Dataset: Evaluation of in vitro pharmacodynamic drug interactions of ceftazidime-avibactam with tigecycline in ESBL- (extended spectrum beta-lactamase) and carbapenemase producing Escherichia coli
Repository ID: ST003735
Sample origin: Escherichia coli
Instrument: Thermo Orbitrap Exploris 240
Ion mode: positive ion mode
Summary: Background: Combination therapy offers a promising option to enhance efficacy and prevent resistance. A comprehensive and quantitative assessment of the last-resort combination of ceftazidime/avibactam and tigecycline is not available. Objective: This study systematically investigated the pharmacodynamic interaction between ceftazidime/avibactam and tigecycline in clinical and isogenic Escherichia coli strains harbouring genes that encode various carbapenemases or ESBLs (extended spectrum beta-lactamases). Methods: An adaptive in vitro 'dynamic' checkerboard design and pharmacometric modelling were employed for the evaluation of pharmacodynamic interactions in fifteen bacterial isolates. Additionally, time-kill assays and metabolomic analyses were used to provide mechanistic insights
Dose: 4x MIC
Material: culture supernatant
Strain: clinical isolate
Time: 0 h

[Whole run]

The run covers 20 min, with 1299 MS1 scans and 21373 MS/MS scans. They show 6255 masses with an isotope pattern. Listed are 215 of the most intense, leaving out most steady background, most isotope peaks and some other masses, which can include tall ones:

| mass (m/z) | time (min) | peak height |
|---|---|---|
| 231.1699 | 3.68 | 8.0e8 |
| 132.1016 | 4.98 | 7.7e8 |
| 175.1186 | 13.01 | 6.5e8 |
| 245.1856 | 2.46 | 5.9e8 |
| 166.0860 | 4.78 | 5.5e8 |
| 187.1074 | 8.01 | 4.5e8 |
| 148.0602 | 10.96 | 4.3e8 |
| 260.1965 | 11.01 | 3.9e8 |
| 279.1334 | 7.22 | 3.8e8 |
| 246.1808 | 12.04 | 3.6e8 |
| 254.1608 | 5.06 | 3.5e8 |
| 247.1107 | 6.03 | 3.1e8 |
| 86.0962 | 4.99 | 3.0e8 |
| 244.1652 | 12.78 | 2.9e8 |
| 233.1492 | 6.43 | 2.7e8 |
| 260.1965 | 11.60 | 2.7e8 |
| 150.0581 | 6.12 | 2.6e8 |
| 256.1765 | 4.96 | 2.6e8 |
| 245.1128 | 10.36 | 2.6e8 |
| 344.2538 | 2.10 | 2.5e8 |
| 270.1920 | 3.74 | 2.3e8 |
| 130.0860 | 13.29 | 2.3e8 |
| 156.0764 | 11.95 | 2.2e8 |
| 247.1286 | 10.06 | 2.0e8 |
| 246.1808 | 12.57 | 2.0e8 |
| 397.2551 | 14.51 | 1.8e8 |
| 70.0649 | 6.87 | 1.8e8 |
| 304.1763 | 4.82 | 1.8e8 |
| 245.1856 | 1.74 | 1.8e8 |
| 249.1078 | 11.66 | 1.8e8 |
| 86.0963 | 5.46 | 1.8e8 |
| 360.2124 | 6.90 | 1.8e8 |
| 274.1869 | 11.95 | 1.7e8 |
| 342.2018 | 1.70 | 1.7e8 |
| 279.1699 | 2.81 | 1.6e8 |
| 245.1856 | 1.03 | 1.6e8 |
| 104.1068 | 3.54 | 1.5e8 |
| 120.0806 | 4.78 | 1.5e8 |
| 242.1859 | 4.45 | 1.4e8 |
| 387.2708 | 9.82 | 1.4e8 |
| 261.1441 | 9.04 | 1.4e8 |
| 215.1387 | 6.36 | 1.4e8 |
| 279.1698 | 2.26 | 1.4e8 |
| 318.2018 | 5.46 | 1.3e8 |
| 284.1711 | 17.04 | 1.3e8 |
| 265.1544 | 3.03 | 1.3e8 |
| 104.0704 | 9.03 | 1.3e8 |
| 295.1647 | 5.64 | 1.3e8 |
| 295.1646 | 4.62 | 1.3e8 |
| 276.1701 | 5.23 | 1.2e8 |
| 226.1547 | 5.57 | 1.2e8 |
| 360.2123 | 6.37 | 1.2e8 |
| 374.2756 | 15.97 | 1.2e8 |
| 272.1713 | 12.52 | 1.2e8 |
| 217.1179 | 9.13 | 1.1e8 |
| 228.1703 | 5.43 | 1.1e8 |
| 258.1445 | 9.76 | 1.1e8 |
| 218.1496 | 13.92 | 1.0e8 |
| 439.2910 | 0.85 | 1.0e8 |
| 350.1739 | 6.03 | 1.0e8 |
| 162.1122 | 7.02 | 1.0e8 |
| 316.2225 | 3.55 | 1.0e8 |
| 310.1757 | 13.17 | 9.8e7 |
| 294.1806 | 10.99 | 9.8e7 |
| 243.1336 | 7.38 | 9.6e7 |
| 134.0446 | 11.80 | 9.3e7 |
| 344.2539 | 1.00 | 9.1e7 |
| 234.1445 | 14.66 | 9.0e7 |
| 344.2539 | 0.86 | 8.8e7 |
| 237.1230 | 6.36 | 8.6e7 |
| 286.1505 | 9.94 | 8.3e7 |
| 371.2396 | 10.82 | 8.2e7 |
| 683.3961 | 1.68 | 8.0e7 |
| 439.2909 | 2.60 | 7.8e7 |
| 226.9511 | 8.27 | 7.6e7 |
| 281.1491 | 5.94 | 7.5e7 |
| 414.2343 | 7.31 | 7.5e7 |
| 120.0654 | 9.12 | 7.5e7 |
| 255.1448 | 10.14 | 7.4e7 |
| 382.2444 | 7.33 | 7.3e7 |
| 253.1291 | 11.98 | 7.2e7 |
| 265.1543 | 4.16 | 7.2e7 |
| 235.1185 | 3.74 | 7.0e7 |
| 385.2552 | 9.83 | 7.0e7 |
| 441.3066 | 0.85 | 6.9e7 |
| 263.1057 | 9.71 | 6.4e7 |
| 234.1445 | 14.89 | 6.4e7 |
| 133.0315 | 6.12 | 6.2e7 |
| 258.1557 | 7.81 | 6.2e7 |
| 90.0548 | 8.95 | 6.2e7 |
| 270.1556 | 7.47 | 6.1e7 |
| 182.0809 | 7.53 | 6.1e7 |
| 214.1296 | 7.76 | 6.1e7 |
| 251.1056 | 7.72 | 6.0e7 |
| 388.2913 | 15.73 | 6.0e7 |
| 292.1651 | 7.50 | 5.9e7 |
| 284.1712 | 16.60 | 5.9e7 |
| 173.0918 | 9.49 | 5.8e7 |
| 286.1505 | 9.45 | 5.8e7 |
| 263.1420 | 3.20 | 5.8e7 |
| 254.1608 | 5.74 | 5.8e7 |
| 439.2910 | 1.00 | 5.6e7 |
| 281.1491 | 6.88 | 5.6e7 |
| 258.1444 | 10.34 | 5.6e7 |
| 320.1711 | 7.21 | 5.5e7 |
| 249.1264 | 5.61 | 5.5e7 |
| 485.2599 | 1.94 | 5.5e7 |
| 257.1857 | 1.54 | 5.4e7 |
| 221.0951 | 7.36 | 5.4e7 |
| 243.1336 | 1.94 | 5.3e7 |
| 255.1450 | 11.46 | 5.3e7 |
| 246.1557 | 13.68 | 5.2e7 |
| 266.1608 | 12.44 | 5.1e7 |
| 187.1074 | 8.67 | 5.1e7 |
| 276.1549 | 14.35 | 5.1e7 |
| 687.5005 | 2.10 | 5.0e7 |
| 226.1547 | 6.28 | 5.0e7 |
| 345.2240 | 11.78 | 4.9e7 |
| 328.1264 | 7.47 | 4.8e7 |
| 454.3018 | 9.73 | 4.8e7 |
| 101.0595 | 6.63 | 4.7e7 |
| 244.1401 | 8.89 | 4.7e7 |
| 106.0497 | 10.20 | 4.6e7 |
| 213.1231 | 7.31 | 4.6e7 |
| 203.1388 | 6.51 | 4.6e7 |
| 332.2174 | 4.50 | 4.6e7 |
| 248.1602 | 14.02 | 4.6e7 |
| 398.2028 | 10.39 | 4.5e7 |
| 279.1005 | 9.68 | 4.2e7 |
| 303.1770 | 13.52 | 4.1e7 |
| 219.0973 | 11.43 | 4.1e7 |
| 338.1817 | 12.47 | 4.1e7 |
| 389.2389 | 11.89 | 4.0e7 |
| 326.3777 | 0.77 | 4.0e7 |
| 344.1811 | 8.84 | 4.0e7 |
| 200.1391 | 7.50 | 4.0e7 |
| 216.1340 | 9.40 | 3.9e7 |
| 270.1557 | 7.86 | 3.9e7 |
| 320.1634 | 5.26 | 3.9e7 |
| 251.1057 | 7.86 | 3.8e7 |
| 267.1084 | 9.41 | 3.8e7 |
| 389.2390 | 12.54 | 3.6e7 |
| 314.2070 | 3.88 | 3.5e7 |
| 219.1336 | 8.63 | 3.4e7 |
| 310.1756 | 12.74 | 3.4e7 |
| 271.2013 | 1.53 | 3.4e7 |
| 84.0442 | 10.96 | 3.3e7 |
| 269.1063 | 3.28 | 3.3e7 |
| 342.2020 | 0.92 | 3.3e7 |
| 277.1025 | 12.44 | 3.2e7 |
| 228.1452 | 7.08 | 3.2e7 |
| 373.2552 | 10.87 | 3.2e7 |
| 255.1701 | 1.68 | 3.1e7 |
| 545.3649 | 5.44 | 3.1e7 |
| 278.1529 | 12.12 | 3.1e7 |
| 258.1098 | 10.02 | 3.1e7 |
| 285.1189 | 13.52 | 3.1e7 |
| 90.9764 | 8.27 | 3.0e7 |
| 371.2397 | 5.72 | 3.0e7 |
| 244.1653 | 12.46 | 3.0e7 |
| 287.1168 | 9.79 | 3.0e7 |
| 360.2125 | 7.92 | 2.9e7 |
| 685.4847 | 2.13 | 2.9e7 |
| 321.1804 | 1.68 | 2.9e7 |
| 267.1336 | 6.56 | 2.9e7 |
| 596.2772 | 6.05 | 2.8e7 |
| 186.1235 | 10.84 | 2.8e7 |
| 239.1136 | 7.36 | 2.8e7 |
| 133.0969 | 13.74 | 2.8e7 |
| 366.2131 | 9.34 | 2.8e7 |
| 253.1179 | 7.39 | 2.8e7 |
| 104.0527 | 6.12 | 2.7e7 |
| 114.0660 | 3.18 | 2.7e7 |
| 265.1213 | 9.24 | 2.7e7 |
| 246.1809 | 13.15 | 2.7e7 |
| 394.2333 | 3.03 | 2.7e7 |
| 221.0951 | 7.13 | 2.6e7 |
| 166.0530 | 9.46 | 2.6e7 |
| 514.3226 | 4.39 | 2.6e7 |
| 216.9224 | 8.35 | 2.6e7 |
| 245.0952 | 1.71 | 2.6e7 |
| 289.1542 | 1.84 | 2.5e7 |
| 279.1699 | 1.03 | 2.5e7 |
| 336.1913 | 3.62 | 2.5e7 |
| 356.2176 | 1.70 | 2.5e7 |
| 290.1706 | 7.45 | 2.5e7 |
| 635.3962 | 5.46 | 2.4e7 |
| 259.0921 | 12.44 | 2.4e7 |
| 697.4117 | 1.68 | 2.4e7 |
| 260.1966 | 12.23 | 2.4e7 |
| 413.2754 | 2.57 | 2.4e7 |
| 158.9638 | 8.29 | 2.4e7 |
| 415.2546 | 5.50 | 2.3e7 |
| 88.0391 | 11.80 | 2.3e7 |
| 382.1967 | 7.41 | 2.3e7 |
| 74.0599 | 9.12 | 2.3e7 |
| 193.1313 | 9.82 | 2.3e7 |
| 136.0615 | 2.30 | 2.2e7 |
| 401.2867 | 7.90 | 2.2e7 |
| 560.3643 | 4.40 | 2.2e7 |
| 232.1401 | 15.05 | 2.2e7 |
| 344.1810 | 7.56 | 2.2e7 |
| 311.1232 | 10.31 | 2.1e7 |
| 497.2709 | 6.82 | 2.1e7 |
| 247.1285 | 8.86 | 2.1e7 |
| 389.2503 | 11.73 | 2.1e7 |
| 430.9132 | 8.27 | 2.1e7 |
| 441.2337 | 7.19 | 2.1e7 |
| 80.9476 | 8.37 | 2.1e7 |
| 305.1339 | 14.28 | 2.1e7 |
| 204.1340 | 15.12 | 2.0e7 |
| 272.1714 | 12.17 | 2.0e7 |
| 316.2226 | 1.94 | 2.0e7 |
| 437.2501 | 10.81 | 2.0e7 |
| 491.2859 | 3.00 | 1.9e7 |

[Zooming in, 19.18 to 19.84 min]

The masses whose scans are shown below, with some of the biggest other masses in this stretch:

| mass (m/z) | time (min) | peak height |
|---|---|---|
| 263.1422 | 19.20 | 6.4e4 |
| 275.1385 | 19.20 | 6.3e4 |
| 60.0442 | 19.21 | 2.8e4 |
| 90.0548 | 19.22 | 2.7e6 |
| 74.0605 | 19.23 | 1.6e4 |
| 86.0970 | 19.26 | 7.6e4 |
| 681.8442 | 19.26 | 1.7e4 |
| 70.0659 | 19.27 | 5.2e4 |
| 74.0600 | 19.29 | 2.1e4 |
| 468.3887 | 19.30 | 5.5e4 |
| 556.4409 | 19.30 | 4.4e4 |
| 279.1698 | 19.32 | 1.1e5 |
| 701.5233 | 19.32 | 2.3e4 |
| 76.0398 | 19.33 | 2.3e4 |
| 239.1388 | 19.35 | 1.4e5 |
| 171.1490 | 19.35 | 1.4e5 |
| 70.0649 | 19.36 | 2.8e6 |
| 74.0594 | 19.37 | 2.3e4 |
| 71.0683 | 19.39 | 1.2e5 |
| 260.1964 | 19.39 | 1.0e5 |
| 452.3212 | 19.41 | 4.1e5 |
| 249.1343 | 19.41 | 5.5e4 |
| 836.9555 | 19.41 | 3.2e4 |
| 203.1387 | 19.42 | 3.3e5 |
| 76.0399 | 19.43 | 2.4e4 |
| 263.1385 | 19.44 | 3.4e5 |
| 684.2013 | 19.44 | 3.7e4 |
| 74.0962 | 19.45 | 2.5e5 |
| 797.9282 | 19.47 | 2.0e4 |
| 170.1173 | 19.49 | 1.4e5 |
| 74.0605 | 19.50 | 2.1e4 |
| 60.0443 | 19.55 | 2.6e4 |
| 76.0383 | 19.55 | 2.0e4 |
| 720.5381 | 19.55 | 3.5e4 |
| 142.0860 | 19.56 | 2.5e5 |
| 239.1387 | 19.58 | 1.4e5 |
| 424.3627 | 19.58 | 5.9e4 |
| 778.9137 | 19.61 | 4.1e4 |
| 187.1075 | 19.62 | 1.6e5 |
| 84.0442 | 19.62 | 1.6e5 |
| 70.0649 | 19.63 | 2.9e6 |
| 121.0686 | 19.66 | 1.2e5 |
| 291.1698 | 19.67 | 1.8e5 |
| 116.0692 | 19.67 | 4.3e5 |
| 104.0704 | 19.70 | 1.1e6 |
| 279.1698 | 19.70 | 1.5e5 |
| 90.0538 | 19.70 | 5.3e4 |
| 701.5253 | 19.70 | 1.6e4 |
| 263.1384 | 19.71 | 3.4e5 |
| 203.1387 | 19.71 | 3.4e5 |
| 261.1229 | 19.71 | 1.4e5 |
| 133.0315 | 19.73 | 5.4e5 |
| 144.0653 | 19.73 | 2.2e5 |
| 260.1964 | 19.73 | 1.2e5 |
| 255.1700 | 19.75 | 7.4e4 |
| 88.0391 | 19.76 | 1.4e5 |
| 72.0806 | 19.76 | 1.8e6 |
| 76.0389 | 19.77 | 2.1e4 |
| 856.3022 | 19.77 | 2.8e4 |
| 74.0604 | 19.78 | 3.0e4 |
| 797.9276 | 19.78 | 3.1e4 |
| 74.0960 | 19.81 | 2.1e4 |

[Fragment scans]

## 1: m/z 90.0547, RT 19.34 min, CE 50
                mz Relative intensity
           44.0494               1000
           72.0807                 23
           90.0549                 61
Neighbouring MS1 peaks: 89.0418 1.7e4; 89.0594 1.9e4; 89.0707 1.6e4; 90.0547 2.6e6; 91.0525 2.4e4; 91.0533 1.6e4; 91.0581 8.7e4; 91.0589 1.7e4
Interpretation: [M+H]+ of C3H7NO2; best candidate, uncertain: Alanine, CC(N)C(=O)O. Likely class: Carboxylic acids and derivatives.
Possible structures for C3H7NO2 [M+H]+ (probability): Alanine, CC(N)C(=O)O 0.51; Sarcosine, CNCC(=O)O 0.13; something else 0.36
Annotated peaks: 44.0494 C2H6N+; 90.0549 precursor

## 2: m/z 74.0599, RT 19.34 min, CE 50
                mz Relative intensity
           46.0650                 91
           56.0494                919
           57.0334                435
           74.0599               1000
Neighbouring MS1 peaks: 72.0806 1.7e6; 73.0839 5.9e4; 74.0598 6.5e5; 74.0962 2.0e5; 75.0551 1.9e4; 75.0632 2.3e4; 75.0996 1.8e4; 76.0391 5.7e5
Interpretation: C3H8NO+; most likely C3H7NO as [M+H]+. No structure assigned.
Possible structures for C3H7NO [M+H]+ (probability): Aminoacetone, CC(=O)CN 0.39; Propanamide, CCC(N)=O 0.09; 2-aminoprop-2-en-1-ol, C=C(N)CO 0.03; something else 0.49
Annotated peaks: 46.0650 C2H8N+; 56.0494 C3H6N+; 57.0334 C3H5O+; 74.0599 precursor

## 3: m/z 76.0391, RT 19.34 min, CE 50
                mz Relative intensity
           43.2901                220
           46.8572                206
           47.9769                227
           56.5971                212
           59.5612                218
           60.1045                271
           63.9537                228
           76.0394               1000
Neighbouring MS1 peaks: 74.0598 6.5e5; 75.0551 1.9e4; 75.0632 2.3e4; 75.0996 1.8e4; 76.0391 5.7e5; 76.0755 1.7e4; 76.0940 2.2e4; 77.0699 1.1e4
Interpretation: Ion formula probably C2H6NO2+. This scan alone may not settle the call. Some main peaks are unassigned, so the spectrum may be mixed.

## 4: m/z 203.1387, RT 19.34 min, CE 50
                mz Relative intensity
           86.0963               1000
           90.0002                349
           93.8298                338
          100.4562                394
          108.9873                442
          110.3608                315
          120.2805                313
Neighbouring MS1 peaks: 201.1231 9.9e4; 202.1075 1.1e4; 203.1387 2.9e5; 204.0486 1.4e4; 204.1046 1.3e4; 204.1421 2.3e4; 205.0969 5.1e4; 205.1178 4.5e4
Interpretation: C9H19N2O3+; most likely C9H18N2O3 as [M+H]+. No structure assigned. Some main peaks are unassigned, so the spectrum may be mixed.

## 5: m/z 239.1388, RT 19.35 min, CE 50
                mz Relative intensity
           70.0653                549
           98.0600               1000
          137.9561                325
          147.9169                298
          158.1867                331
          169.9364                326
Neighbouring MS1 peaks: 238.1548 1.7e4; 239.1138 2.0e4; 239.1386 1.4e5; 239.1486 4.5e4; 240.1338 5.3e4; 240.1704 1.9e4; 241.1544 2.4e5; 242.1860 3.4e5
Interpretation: Ion formula probably C12H19N2O3+.
Annotated peaks: 70.0653 C4H8N+; 98.0600 C5H8NO+

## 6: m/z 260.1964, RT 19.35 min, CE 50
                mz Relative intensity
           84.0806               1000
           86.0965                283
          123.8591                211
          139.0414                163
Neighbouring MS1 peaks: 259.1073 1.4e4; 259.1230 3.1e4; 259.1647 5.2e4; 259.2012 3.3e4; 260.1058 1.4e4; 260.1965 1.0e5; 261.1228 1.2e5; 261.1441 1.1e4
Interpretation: [M+H]+ of C12H25N3O3; probably H-Lys-Leu-OH, CC(C)CC(NC(=O)C(N)CCCCN)C(=O)O or a near isomer.
Possible structures for C12H25N3O3 [M+H]+ (probability): H-Lys-Leu-OH, CC(C)CC(NC(=O)C(N)CCCCN)C(=O)O 0.28; something else 0.72
Annotated peaks: 84.0806 C5H10N+; 86.0965 C5H12N+

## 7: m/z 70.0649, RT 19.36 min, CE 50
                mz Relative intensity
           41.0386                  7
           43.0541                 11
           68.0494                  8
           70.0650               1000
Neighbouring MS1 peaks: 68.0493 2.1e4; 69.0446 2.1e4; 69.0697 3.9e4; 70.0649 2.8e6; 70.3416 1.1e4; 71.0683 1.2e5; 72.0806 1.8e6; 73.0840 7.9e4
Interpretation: Ion formula C4H8N+; adduct and structure open.
Annotated peaks: 41.0386 C3H5+; 43.0541 C3H7+; 70.0650 precursor

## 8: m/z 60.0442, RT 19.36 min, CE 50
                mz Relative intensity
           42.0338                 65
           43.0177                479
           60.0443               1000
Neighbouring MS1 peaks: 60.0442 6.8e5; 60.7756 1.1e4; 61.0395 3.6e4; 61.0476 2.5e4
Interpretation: Ion formula C2H6NO+; adduct and structure open. May be an in-source fragment.
Annotated peaks: 42.0338 C2H4N+; 43.0177 C2H3O+; 60.0443 precursor

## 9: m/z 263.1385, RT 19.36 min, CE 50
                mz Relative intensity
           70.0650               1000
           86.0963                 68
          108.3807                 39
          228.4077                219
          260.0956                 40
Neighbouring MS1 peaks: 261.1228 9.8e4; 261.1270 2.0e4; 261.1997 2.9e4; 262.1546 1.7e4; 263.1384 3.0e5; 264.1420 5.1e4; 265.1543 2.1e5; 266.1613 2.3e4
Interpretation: Ion formula probably C14H19N2O3+.
Possible structures for C14H18N2O3 [M+H]+ (probability): Prolylyphenylalanine, O=C(O)C(Cc1ccccc1)NC(=O)C1CCCN1 0.29; something else 0.71
Annotated peaks: 70.0650 C4H8N+; 86.0963 C5H12N+

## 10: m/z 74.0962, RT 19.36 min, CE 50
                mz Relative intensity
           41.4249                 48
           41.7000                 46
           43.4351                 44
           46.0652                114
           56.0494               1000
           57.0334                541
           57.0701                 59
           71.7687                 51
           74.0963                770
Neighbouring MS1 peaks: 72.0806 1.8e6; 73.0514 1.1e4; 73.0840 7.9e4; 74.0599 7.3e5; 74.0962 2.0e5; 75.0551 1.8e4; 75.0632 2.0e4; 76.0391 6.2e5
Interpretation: C4H12N+; most likely C4H11N as [M+H]+. No structure assigned. The spectrum may be mixed.

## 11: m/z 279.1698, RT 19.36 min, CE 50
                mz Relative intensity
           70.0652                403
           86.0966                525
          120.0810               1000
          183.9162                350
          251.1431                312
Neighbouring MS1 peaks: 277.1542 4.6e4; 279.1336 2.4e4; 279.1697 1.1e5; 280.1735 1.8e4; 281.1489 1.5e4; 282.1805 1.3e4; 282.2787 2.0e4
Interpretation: C15H23N2O3+; most likely C15H22N2O3 as [M+H]+. No structure assigned.
Possible structures for C15H22N2O3 [M+H]+ (probability): H-Leu-Phe-OH, CC(C)CC(N)C(=O)NC(Cc1ccccc1)C(=O)O 0.15; H-Ile-Phe, CCC(C)C(N)C(=O)NC(Cc1ccccc1)C(=O)O 0.04; something else 0.81
Annotated peaks: 70.0652 C4H8N+; 86.0966 C5H12N+; 120.0810 C8H10N+

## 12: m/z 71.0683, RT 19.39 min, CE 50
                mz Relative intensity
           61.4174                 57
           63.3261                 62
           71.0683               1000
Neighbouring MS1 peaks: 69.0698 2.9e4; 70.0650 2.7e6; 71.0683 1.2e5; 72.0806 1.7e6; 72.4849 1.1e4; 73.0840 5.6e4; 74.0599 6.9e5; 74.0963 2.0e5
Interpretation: Ion formula C4H8N+; adduct and structure open. The selected precursor is its M+1 isotope peak.

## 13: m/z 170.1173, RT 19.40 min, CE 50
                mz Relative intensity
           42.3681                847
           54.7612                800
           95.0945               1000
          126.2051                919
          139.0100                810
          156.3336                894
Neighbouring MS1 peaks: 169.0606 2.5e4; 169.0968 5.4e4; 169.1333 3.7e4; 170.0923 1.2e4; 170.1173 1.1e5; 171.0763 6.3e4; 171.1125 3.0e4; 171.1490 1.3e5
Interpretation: Ion formula C9H16NO2+; adduct and structure open. This scan alone may not settle the call. Some main peaks are unassigned, so the spectrum may be mixed.

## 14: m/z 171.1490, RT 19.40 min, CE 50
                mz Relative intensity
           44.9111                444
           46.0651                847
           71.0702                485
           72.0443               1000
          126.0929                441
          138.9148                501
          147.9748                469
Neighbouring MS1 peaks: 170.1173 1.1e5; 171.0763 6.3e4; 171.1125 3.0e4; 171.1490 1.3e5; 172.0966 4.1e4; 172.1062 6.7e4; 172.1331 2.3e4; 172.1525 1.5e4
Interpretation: Ion formula probably C9H19N2O+. Some main peaks are unassigned, so the spectrum may be mixed.

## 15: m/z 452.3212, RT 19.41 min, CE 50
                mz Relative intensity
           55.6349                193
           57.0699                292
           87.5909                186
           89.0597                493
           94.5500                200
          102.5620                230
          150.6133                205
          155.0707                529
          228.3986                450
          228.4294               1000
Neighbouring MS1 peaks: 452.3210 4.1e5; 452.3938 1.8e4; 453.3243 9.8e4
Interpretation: Ion formula probably C22H46NO8+. Some main peaks are unassigned, so the spectrum may be mixed.

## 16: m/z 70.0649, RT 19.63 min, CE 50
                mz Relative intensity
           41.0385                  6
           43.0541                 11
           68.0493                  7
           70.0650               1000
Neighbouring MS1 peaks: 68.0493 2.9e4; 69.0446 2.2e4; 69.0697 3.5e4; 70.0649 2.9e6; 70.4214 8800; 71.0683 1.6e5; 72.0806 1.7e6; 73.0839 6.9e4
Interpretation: Ion formula C4H8N+; adduct and structure open.
Annotated peaks: 41.0385 C3H5+; 43.0541 C3H7+; 70.0650 precursor

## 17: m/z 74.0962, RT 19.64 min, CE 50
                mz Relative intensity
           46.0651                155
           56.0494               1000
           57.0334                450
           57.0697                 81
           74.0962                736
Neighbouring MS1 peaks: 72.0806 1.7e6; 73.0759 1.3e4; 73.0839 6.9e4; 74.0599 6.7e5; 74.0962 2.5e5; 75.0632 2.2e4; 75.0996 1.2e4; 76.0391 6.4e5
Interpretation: C4H12N+; most likely C4H11N as [M+H]+. No structure assigned. The spectrum may be mixed.

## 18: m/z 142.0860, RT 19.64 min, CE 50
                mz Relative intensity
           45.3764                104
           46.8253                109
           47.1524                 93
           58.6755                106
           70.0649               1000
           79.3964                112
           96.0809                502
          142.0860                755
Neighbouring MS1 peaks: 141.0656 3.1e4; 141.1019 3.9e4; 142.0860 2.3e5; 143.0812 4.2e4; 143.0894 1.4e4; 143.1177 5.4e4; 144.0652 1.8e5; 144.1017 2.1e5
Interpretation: Ion formula C7H12NO2+; adduct and structure open.
Possible structures for C7H11NO2 [M+H]+ (probability): CC1OC(=O)C2CCCN12 0.18; something else 0.82
Annotated peaks: 70.0649 C4H8N+; 96.0809 C6H10N+; 142.0860 precursor

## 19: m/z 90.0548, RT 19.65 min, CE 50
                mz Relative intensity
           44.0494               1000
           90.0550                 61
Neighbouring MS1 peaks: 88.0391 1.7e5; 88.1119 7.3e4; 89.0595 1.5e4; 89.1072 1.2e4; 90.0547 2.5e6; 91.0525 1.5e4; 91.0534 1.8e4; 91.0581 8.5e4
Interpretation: C3H8NO2+; most likely C3H7NO2 as [M+H]+. No structure assigned. This scan alone may not settle the call.
Possible structures for C3H7NO2 [M+H]+ (probability): Alanine, CC(N)C(=O)O 0.31; something else 0.69
Annotated peaks: 44.0494 C2H6N+; 90.0550 precursor

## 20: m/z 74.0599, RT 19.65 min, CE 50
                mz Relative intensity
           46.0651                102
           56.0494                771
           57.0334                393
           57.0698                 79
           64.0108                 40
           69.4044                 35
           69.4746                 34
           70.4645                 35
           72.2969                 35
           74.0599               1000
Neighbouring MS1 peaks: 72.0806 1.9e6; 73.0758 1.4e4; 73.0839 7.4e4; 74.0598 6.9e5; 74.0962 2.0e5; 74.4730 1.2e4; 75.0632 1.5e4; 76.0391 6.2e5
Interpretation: C3H8NO+; most likely C3H7NO as [M+H]+. No structure assigned.
Possible structures for C3H7NO [M+H]+ (probability): Aminoacetone, CC(=O)CN 0.39; Propanamide, CCC(N)=O 0.09; 2-aminoprop-2-en-1-ol, C=C(N)CO 0.03; something else 0.49
Annotated peaks: 46.0651 C2H8N+; 56.0494 C3H6N+; 57.0334 C3H5O+; 74.0599 precursor

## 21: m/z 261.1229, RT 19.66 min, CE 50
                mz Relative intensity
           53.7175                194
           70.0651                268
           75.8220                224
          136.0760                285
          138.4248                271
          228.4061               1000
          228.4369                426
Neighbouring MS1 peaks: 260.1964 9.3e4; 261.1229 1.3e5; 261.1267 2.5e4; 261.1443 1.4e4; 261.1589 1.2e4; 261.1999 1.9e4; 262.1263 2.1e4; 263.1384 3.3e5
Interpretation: Ion formula C14H17N2O3+; adduct and structure open. This scan alone may not settle the call. Some main peaks are unassigned, so the spectrum may be mixed.

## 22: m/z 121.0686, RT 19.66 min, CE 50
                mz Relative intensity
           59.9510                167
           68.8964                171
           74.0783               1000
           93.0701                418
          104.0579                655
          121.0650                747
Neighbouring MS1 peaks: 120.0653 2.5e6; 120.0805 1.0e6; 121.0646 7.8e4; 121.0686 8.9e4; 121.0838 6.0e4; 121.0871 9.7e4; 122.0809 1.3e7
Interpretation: Ion formula C4H10NO3+; adduct and structure open. The selected precursor is its M+1 isotope peak. The spectrum may be mixed.

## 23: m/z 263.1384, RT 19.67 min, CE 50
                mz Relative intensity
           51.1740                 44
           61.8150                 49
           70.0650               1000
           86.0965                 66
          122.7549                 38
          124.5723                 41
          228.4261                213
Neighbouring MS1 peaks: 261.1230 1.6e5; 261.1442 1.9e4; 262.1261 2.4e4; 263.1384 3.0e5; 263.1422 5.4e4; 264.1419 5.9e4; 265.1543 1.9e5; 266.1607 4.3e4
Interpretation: C14H19N2O3+; most likely C14H18N2O3 as [M+H]+. No structure assigned.
Annotated peaks: 70.0650 C4H8N+; 86.0965 C5H12N+

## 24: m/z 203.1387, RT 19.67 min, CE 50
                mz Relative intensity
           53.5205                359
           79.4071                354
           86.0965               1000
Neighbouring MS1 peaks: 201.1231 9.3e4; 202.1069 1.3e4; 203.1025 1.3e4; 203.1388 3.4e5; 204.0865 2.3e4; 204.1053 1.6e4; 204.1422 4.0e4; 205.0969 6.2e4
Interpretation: C9H19N2O3+; most likely C9H18N2O3 as [M+H]+. No structure assigned. Likely class: Carboxylic acids and derivatives. This scan alone may not settle the call.
Possible structures for C9H18N2O3 [M+H]+ (probability): Ala-Leu, CC(C)CC(NC(=O)C(C)N)C(=O)O 0.48; Ala-Ile, CCC(C)C(NC(=O)C(C)N)C(=O)O 0.09; something else 0.43
Annotated peaks: 86.0965 C5H12N+

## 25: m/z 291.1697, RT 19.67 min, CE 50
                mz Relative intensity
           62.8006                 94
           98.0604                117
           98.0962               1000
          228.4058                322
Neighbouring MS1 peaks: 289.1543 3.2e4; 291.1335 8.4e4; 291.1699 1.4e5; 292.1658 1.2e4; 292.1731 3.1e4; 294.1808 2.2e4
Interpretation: C16H23N2O3+; most likely C16H22N2O3 as [M+H]+. No structure assigned.
Possible structures for C16H22N2O3 [M+H]+ (probability): ethyl piperidinoacetylaminobenzoate, CCOC(=O)c1ccc(NC(=O)CN2CCCCC2)cc1 0.42; something else 0.58
Annotated peaks: 98.0604 C5H8NO+; 98.0962 C6H12N+

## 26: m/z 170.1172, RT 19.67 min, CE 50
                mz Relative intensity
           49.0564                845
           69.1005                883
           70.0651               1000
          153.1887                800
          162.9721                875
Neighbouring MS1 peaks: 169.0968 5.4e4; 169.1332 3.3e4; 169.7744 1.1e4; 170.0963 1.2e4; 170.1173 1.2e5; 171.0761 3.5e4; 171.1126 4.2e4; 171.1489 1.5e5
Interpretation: C9H16NO2+; most likely C9H15NO2 as [M+H]+. No structure assigned. Some main peaks are unassigned, so the spectrum may be mixed.

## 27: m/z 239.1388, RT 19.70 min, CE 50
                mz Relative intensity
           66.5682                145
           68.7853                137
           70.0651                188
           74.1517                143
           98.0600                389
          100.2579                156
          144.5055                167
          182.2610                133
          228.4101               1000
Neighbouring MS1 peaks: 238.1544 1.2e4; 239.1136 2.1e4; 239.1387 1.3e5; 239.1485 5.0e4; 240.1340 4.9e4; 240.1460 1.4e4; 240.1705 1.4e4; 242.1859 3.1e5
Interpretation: Ion formula C12H19N2O3+; adduct and structure open. Some main peaks are unassigned, so the spectrum may be mixed.

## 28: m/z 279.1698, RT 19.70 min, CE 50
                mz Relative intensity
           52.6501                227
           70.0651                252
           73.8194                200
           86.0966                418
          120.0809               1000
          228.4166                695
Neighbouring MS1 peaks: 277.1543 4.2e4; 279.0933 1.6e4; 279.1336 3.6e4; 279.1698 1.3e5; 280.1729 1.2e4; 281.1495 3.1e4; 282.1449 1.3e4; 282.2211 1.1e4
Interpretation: Tentatively H-Ile-Phe, CCC(C)C(N)C(=O)NC(Cc1ccccc1)C(=O)O or a related isomer (C15H22N2O3, [M+H]+).
Possible structures for C15H22N2O3 [M+H]+ (probability): H-Ile-Phe, CCC(C)C(N)C(=O)NC(Cc1ccccc1)C(=O)O 0.05; H-Leu-Phe-OH, CC(C)CC(N)C(=O)NC(Cc1ccccc1)C(=O)O 0.04; CNC(C(=O)NC(Cc1ccccc1)C(=O)O)C(C)C (in silico) 0.04; H-Phe-Leu-OH, CC(C)CC(NC(=O)C(N)Cc1ccccc1)C(=O)O 0.04; something else 0.83
Annotated peaks: 70.0651 C4H8N+; 86.0966 C5H12N+; 120.0809 C8H10N+

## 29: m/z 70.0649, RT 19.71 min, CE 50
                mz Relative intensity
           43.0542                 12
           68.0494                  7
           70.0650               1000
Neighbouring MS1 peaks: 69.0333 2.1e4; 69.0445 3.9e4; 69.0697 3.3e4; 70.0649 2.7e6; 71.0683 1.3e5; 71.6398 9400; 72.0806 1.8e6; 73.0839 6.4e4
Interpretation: Ion formula C4H8N+; adduct and structure open.
Annotated peaks: 43.0542 C3H7+; 70.0650 precursor

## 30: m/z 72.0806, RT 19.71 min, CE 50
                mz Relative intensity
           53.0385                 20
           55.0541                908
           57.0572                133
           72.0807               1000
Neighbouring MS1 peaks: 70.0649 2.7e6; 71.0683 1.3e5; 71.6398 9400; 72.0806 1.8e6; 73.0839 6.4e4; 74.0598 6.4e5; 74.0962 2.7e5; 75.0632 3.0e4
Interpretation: Ion formula C4H10N+; adduct and structure open.
Annotated peaks: 55.0541 C4H7+; 72.0807 precursor

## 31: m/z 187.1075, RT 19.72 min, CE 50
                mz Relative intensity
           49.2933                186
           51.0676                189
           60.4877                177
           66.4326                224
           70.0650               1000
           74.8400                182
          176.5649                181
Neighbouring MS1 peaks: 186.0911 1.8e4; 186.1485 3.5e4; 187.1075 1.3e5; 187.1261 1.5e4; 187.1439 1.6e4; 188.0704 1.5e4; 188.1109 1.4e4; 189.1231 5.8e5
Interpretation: Ion formula C8H15N2O3+; adduct and structure open. This scan alone may not settle the call. Some main peaks are unassigned, so the spectrum may be mixed.

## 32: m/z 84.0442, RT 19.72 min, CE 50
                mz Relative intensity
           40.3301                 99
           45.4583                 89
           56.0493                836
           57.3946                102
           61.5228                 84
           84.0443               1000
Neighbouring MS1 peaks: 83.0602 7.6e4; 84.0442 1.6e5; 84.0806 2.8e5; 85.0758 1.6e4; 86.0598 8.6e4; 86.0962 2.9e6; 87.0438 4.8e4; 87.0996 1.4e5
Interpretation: Ion formula C4H6NO+; adduct and structure open. This scan alone may not settle the call. The spectrum may be mixed.
Annotated peaks: 56.0493 C3H6N+; 84.0443 precursor

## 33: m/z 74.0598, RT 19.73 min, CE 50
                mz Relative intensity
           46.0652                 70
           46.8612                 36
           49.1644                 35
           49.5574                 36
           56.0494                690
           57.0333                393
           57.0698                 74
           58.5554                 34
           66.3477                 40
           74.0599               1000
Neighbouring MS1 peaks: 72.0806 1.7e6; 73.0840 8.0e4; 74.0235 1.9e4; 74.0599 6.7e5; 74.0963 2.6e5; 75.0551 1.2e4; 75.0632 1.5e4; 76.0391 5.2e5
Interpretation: C3H8NO+; most likely C3H7NO as [M+H]+. No structure assigned.
Possible structures for C3H7NO [M+H]+ (probability): Aminoacetone, CC(=O)CN 0.39; Propanamide, CCC(N)=O 0.09; 2-aminoprop-2-en-1-ol, C=C(N)CO 0.03; something else 0.49
Annotated peaks: 46.0652 C2H8N+; 56.0494 C3H6N+; 57.0333 C3H5O+; 74.0599 precursor

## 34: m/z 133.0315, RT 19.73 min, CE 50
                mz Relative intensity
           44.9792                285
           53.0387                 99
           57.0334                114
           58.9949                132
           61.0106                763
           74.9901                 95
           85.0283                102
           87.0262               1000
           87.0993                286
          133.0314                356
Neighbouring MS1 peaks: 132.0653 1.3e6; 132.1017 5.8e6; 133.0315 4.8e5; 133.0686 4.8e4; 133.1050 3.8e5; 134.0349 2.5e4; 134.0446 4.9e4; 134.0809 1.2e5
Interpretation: C5H9O2S+; most likely C5H8O2S as [M+H]+. No structure assigned. The spectrum may be mixed.
Possible structures for C5H8O2S [M+H]+ (probability): 3-methylsulfanyloxolan-2-one, CSC1CCOC1=O 0.19; something else 0.81
Annotated peaks: 44.9792 CHS+; 53.0387 C4H5+; 57.0334 C3H5O+; 58.9949 C2H3S+; 61.0106 C2H5S+; 74.9901 C2H3OS+; 85.0283 C4H5O2+; 87.0262 C4H7S+; 133.0314 precursor

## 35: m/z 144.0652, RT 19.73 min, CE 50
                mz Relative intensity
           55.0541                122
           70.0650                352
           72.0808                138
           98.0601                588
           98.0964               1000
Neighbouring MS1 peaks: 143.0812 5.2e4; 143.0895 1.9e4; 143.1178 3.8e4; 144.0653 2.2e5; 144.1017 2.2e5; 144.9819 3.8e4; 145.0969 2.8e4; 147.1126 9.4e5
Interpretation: C6H10NO3+; most likely C6H9NO3 as [M+H]+. No structure assigned. The spectrum may be mixed.
Annotated peaks: 55.0541 C4H7+; 70.0650 C4H8N+; 72.0808 C4H10N+; 98.0601 C5H8NO+

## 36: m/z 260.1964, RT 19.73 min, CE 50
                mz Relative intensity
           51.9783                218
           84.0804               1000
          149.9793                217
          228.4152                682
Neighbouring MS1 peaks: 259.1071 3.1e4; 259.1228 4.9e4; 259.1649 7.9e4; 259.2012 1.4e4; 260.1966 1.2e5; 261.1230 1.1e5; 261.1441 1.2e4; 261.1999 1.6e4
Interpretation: Ion formula probably C12H26N3O3+. Some main peaks are unassigned, so the spectrum may be mixed.

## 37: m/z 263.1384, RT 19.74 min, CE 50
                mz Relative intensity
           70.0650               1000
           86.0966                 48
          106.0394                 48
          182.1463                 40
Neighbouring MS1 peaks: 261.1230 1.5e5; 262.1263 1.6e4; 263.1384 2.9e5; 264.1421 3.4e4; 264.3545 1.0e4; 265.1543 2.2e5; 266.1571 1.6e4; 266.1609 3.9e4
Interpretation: C14H19N2O3+; most likely C14H18N2O3 as [M+H]+. No structure assigned. This scan alone may not settle the call.
Possible structures for C14H18N2O3 [M+H]+ (probability): Prolylyphenylalanine, O=C(O)C(Cc1ccccc1)NC(=O)C1CCCN1 0.10; something else 0.90
Annotated peaks: 70.0650 C4H8N+; 86.0966 C5H12N+

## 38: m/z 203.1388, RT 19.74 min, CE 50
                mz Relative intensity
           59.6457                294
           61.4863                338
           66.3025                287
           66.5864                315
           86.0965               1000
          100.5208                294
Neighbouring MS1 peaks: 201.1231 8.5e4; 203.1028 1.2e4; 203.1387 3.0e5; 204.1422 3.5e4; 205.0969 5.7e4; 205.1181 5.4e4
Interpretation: Ion formula C9H19N2O3+; adduct and structure open. This scan alone may not settle the call. Some main peaks are unassigned, so the spectrum may be mixed.

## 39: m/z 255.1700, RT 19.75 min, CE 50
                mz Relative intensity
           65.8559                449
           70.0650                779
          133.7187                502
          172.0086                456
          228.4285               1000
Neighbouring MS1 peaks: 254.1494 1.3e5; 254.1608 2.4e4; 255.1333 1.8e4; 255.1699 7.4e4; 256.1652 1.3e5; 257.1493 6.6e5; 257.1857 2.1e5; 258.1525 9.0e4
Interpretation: Ion formula C13H23N2O3+; adduct and structure open. This scan alone may not settle the call. Some main peaks are unassigned, so the spectrum may be mixed.

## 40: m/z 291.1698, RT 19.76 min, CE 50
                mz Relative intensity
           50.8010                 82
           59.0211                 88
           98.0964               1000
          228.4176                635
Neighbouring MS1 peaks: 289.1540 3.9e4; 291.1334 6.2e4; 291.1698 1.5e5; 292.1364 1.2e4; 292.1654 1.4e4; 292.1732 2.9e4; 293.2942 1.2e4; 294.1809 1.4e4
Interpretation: C16H23N2O3+; most likely C16H22N2O3 as [M+H]+. No structure assigned.
Possible structures for C16H22N2O3 [M+H]+ (probability): ethyl piperidinoacetylaminobenzoate, CCOC(=O)c1ccc(NC(=O)CN2CCCCC2)cc1 0.15; something else 0.85
Annotated peaks: 98.0964 C6H12N+

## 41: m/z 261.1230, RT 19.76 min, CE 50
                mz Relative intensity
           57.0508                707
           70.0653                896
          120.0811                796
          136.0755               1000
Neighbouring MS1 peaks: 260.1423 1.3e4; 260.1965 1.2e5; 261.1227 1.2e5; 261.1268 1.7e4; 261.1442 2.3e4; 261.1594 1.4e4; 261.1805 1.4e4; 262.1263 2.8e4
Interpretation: C14H17N2O3+; most likely C14H16N2O3 as [M+H]+. No structure assigned. Likely class: Carboxylic acids and derivatives.
Possible structures for C14H16N2O3 [M+H]+ (probability): cyclo(tyrosyl-prolyl), O=C1NC(Cc2ccc(O)cc2)C(=O)N2CCCC12 0.43; something else 0.57
Annotated peaks: 70.0653 C4H8N+; 120.0811 C8H10N+; 136.0755 C8H10NO+

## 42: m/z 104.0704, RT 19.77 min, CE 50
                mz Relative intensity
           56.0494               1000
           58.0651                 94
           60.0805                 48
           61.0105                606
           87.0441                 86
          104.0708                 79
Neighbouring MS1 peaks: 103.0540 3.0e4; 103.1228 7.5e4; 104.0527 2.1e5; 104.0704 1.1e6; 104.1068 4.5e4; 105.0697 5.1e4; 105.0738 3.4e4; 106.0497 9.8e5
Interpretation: C4H10NO2+; most likely C4H9NO2 as [M+H]+. No structure assigned.
Possible structures for C4H9NO2 [M+H]+ (probability): (3-aminooxetan-3-yl)methanol, NC1(CO)COC1 0.11; something else 0.89
Annotated peaks: 56.0494 C3H6N+; 58.0651 C3H8N+; 60.0805 C3H10N+; 87.0441 C4H7O2+; 104.0708 precursor

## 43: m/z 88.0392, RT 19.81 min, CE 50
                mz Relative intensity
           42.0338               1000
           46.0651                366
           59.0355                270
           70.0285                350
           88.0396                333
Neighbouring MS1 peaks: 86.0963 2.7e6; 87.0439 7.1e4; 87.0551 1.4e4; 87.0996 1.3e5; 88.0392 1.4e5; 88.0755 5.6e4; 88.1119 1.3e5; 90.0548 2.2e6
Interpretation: C3H6NO2+; most likely C3H5NO2 as [M+H]+. No structure assigned.
Possible structures for C3H5NO2 [M+H]+ (probability): Dehydroalanine, C=C(N)C(=O)O 0.24; aziridine-2-carboxylic acid, O=C(O)C1CN1 0.12; something else 0.64
Annotated peaks: 42.0338 C2H4N+; 70.0285 C3H4NO+; 88.0396 precursor

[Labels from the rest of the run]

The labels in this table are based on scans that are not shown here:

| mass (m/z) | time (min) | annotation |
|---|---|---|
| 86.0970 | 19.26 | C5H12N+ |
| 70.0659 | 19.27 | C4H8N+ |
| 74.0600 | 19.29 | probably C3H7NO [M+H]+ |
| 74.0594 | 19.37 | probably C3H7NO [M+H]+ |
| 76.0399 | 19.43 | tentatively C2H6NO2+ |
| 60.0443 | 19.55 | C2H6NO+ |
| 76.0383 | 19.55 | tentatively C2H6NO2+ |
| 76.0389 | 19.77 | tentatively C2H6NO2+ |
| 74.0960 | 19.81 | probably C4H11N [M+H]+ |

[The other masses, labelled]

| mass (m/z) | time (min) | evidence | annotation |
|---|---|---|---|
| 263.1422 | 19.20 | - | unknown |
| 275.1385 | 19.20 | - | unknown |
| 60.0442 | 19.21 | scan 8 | C2H6NO+ |
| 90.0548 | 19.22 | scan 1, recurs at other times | tentatively Alanine, C3H7NO2 [M+H]+ (perhaps background, or a peak's tail) |
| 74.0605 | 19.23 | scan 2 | probably C3H7NO [M+H]+ |
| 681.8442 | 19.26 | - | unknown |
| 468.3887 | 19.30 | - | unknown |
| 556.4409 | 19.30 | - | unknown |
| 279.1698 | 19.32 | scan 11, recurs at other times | probably C15H22N2O3 [M+H]+ (perhaps background, or a peak's tail) |
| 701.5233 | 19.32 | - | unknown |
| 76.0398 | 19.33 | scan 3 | tentatively C2H6NO2+ (the spectrum may be mixed) |
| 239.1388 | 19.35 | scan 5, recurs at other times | tentatively C12H19N2O3+ (perhaps background, or a peak's tail) |
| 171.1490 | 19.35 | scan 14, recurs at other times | tentatively C9H19N2O+ (the spectrum may be mixed) (perhaps background, or a peak's tail) |
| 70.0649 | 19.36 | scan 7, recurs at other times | C4H8N+ (perhaps background, or a peak's tail) |
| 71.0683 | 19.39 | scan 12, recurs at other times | perhaps an isotope peak of C4H8N+ (perhaps background, or a peak's tail) |
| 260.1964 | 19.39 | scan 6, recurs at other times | likely H-Lys-Leu-OH or an isomer, C12H25N3O3 [M+H]+ (perhaps background, or a peak's tail) |
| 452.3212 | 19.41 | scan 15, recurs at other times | tentatively C22H46NO8+ (the spectrum may be mixed) (perhaps background, or a peak's tail) |
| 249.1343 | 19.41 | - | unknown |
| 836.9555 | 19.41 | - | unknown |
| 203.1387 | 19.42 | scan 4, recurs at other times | probably C9H18N2O3 [M+H]+ (the spectrum may be mixed) (perhaps background, or a peak's tail) |
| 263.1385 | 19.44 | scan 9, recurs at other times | tentatively C14H19N2O3+ (perhaps background, or a peak's tail) |
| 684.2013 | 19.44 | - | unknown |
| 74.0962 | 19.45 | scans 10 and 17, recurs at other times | probably C4H11N [M+H]+ (the spectrum may be mixed) (perhaps background, or a peak's tail) |
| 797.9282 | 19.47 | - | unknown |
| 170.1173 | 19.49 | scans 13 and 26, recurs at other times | probably C9H15NO2 [M+H]+ (the spectrum may be mixed) (perhaps background, or a peak's tail) |
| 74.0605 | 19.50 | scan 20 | probably C3H7NO [M+H]+ |
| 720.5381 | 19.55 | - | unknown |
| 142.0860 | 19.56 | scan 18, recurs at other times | C7H12NO2+ (perhaps background, or a peak's tail) |
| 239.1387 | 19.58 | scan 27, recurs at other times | probably C12H19N2O3+ (the spectrum may be mixed) (perhaps background, or a peak's tail) |
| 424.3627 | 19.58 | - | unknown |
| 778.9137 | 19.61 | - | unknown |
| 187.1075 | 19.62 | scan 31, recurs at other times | probably C8H15N2O3+ (the spectrum may be mixed) (perhaps background, or a peak's tail) |
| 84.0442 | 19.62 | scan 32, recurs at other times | probably C4H6NO+ (the spectrum may be mixed) (perhaps background, or a peak's tail) |
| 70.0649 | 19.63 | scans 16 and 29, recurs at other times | C4H8N+ (perhaps background, or a peak's tail) |
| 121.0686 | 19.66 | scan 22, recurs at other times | perhaps an isotope peak of C4H10NO3+ (perhaps background, or a peak's tail) |
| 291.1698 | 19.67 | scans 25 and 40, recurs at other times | probably C16H22N2O3 [M+H]+ (perhaps background, or a peak's tail) |
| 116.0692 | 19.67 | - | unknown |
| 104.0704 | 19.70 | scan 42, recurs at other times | probably C4H9NO2 [M+H]+ (perhaps background, or a peak's tail) |
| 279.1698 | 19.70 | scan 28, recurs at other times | tentatively H-Ile-Phe or an isomer, C15H22N2O3 [M+H]+ (perhaps background, or a peak's tail) |
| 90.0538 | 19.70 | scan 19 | probably C3H7NO2 [M+H]+ |
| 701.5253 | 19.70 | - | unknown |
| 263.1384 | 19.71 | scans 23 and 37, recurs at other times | probably C14H18N2O3 [M+H]+ (perhaps background, or a peak's tail) |
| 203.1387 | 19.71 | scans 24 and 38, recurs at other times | probably C9H18N2O3 [M+H]+ (perhaps background, or a peak's tail) |
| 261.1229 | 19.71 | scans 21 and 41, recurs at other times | probably C14H16N2O3 [M+H]+ (perhaps background, or a peak's tail) |
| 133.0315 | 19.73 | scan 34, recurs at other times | probably C5H8O2S [M+H]+ (the spectrum may be mixed) (perhaps background, or a peak's tail) |
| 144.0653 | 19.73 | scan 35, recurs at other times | probably C6H9NO3 [M+H]+ (the spectrum may be mixed) (perhaps background, or a peak's tail) |
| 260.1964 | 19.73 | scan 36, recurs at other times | tentatively C12H26N3O3+ (the spectrum may be mixed) (perhaps background, or a peak's tail) |
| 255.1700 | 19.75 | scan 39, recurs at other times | probably C13H23N2O3+ (the spectrum may be mixed) (perhaps background, or a peak's tail) |
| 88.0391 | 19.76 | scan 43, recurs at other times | probably C3H5NO2 [M+H]+ (perhaps background, or a peak's tail) |
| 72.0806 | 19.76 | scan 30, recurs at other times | C4H10N+ (perhaps background, or a peak's tail) |
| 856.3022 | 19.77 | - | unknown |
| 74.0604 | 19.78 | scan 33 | probably C3H7NO [M+H]+ |
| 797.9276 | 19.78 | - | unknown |